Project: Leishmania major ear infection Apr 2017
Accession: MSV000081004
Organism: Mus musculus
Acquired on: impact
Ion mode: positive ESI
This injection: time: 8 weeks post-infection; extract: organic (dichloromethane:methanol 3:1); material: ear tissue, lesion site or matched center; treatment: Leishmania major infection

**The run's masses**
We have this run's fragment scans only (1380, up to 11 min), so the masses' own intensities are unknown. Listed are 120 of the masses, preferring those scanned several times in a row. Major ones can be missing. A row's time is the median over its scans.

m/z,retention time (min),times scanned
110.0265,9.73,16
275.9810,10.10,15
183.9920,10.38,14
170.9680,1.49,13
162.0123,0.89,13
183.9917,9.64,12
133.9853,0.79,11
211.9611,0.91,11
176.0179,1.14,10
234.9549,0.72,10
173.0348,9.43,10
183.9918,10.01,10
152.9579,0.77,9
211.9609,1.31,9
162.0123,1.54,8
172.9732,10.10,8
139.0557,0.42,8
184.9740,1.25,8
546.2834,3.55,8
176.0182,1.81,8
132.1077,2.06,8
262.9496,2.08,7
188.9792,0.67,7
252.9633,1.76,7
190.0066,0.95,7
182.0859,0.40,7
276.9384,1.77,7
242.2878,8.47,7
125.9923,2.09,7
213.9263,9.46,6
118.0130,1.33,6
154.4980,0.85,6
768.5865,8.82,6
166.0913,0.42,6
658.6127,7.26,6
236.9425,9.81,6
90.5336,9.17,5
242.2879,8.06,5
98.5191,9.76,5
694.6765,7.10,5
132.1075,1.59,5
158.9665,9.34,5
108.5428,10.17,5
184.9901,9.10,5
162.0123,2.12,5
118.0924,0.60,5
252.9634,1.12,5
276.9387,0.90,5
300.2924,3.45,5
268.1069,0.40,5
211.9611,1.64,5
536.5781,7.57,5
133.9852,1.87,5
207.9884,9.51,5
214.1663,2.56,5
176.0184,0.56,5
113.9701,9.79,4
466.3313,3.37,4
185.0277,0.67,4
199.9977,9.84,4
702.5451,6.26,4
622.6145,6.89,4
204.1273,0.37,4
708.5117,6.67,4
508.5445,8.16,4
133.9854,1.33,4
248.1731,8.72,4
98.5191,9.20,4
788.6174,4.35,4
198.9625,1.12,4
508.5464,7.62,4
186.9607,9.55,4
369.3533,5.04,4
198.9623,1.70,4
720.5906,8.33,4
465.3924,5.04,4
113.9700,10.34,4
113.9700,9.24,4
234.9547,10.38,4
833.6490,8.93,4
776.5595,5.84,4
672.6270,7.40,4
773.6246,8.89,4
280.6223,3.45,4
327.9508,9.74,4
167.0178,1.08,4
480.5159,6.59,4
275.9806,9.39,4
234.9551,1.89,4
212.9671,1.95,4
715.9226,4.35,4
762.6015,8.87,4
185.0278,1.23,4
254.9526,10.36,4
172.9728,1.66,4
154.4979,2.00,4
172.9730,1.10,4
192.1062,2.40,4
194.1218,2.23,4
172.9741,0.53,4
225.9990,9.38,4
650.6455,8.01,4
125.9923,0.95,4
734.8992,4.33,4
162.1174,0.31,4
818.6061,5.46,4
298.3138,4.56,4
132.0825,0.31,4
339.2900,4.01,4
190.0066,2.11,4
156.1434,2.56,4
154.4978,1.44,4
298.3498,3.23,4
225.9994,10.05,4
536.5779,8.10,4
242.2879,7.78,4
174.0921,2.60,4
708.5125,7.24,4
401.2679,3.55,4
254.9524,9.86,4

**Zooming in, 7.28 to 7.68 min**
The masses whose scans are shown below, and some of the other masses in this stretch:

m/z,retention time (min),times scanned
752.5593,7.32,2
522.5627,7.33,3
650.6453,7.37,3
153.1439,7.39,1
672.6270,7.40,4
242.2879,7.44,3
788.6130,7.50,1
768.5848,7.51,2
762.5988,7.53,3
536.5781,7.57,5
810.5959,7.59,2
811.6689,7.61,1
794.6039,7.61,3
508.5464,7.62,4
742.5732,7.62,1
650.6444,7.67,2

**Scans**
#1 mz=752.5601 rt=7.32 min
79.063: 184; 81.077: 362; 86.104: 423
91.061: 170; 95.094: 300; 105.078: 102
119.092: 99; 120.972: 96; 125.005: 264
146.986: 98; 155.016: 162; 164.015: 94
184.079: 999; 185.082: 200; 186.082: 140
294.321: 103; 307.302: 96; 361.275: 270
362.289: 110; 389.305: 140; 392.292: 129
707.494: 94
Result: Tentative composition C43H79NO7P+. Some main peaks are unassigned, so the spectrum may be mixed.

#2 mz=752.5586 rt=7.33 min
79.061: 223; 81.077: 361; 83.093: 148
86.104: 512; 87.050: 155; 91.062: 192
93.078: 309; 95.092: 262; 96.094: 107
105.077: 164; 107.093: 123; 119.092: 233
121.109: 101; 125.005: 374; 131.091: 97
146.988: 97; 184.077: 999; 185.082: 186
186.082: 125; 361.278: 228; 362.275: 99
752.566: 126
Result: Likely formula C43H78NO7P ([M+H]+, ion C43H79NO7P+).

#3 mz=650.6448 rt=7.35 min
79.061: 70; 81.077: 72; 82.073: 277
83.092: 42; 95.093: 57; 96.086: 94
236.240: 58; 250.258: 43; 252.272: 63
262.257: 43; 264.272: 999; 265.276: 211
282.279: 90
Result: Lipid: Cer 18:1;O2/24:0 (C42H83NO3, [M+H]+).
Peak assignments:
282.279: C18H36NO+
264.272: C18H34N+
236.240: C16H30N+

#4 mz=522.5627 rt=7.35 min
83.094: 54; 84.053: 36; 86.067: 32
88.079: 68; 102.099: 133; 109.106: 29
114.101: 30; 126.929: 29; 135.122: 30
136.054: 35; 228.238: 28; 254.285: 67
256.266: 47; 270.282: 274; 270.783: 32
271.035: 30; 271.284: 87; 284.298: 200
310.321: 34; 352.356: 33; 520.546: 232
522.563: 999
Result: Ranked ion formulas (unconfirmed): C35H72NO+ 0.47. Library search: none.

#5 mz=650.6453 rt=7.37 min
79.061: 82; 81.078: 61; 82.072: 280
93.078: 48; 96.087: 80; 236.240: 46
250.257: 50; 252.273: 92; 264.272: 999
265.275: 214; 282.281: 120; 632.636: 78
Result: [M+H]+ of Cer 18:1;O2/24:0, C42H83NO3 (rule-based lipid annotation). Double-bond positions are not determined.
Peak assignments:
632.636: C42H82NO2+ (H2O lost)
282.281: C18H36NO+
264.272: C18H34N+
236.240: C16H30N+

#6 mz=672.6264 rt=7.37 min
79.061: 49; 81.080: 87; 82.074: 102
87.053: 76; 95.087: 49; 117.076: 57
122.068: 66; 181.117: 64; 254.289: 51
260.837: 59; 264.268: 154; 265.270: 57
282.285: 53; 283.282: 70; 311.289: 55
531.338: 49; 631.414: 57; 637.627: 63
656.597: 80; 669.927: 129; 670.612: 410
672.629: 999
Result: Elutes with scan 3, and together they fit one molecule, C42H83NO3, as [M+H]+ there and [M+Na]+ here. The ion is then C42H83NNaO3+.

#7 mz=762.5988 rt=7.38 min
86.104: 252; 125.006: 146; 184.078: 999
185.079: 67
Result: No formula scored well. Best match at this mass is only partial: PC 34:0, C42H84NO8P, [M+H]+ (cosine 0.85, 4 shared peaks).

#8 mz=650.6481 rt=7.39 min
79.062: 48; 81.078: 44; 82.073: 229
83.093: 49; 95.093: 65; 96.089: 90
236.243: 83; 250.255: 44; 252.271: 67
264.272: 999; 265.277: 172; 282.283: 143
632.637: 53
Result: Fragments are those of a ceramide. Mass fits Cer 18:1;O2/24:0, C42H83NO3, as [M+H]+.
Peak assignments:
632.637: C42H82NO2+ (H2O lost)
264.272: C18H34N+
252.271: C17H34N+
250.255: C17H32N+

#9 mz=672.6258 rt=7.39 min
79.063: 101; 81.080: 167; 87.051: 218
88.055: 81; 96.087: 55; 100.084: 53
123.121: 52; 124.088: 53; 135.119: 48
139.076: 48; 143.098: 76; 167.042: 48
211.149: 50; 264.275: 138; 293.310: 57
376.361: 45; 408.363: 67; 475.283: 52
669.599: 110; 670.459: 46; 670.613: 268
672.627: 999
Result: Elutes with scan 3, and the two masses fit one molecule, C42H83NO3, as [M+H]+ there and [M+Na]+ here. That would make the ion C42H83NNaO3+.

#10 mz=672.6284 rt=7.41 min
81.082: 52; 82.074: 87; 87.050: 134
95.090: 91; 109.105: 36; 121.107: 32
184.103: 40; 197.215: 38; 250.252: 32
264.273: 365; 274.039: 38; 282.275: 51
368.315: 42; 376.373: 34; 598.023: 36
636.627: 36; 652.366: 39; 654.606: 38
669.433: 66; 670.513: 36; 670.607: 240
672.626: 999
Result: Elutes with scan 3, and together they fit one molecule, C42H83NO3, as [M+H]+ there and [M+Na]+ here. So this ion is probably C42H83NNaO3+.

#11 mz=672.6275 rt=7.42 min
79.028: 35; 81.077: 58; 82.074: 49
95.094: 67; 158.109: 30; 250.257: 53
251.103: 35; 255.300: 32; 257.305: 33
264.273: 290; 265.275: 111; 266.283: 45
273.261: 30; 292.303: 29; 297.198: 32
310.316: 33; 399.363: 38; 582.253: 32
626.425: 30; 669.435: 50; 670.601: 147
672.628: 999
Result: Elutes with scan 3, and the two masses fit one molecule, C42H83NO3, as [M+H]+ there and [M+Na]+ here. That would make the ion C42H83NNaO3+.

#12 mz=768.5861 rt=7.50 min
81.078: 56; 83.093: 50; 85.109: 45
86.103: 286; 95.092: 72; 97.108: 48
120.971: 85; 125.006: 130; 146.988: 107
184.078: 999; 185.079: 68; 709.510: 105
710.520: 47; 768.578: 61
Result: Likely the lipid PC O-36:4 (C44H82NO7P, [M+H]+).
Peak assignments:
710.520: C40H73NO7P+ (C4H10 lost)
184.078: C12H10NO+

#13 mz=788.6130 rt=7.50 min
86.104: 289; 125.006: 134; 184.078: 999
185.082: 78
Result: Likely formula C44H86NO8P ([M+H]+, ion C44H87NO8P+).
Peak assignments:
184.078: C12H10NO+

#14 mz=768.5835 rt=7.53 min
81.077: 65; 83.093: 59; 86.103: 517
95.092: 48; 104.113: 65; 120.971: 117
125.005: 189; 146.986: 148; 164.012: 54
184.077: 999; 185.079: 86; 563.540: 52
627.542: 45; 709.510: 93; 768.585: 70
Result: Likely the lipid PC O-36:4 (C44H82NO7P, [M+H]+).
Peak assignments:
768.585: precursor
627.542: C41H71O4+
563.540: C37H71O3+
184.077: C12H10NO+
164.012: C4H7NO4P+
146.986: C4H4O4P+

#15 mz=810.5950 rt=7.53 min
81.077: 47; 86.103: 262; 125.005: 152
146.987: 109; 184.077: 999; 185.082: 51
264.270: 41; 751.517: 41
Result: The ion is C44H86NNaO8P+. This ion alone may not settle the call.
Peak assignments:
264.270: C18H34N+
184.077: C12H10NO+

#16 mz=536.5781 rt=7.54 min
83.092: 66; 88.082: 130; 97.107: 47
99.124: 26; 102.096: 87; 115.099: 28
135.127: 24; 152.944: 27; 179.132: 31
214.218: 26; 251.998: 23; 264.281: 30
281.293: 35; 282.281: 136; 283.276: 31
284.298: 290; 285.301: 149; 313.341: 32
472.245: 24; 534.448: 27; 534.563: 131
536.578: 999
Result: Tentative composition C36H74NO+.

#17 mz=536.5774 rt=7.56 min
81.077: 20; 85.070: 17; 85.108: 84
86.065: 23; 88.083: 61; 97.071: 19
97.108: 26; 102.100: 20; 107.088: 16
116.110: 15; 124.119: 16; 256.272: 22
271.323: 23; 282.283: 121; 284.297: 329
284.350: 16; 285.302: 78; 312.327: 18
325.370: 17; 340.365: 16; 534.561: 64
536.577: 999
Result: Likely formula C36H73NO ([M+H]+, ion C36H74NO+). Likely class: Fatty Acyls.
Peak assignments:
536.577: precursor
312.327: C20H42NO+
284.297: C18H38NO+
282.283: C18H36NO+
Candidates for C36H73NO [M+H]+, with the chance of each:
N-octadecyloctadecanamide, CCCCCCCCCCCCCCCCCCNC(=O)CCCCCCCCCCCCCCCCC 0.44
16-methyl-N-(16-methylheptadecyl)heptadecanamide, CC(C)CCCCCCCCCCCCCCCNC(=O)CCCCCCCCCCCCCCC(C)C 0.04
none of these 0.52

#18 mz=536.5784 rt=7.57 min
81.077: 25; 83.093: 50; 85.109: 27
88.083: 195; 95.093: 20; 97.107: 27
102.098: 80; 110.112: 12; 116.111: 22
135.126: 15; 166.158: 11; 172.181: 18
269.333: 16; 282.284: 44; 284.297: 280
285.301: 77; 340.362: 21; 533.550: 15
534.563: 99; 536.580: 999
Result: Likely formula C36H73NO ([M+H]+, ion C36H74NO+).

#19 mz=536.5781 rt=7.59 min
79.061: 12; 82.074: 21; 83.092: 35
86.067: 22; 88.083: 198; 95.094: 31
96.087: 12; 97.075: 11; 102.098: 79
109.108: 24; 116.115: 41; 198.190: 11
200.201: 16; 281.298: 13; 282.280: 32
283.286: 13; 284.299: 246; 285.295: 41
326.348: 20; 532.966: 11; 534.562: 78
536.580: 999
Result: Tentative composition C36H74NO+. This scan alone may not settle the call.

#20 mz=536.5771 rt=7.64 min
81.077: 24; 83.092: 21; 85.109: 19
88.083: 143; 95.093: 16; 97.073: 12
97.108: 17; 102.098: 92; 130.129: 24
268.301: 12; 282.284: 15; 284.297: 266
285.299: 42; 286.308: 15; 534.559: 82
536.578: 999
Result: Tentatively N-octadecyloctadecanamide, CCCCCCCCCCCCCCCCCCNC(=O)CCCCCCCCCCCCCCCCC or a related isomer (C36H73NO, [M+H]+).

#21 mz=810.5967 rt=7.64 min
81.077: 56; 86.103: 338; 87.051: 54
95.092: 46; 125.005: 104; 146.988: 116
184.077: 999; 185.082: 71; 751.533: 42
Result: Likely formula C46H84NO8P ([M+H]+, ion C46H85NO8P+). Likely class: Glycerophospholipids.
Peak assignments:
751.533: C43H76O8P+ (C3H9N lost)
184.077: C12H10NO+

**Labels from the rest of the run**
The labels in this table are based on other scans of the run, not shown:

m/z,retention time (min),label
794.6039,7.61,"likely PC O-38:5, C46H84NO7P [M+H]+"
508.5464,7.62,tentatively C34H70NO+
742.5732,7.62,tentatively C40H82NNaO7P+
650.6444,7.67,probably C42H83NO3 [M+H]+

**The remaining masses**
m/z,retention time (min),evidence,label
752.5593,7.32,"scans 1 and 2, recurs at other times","probably C43H78NO7P [M+H]+ (perhaps background, or a peak's tail)"
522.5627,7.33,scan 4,unassigned
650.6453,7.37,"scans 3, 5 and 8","Cer 18:1;O2/24:0, C42H83NO3 [M+H]+"
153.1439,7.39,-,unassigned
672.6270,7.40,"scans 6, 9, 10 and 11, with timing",probably [M+Na]+ of the molecule that gives 650.6453 (Cer 18:1;O2/24:0)
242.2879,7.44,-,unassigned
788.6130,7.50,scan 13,probably C44H86NO8P [M+H]+
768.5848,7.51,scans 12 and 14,"likely PC O-36:4, C44H82NO7P [M+H]+"
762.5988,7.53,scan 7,unassigned
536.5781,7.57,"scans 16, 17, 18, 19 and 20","tentatively N-octadecyloctadecanamide or an isomer, C36H73NO [M+H]+, usually a lab contaminant"
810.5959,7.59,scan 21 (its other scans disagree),probably C46H84NO8P [M+H]+
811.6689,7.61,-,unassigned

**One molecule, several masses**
- At 7.37 min, 2 masses probably come from one molecule, Cer 18:1;O2/24:0 (C42H83NO3): 650.6453 [M+H]+ and 672.6270 [M+Na]+.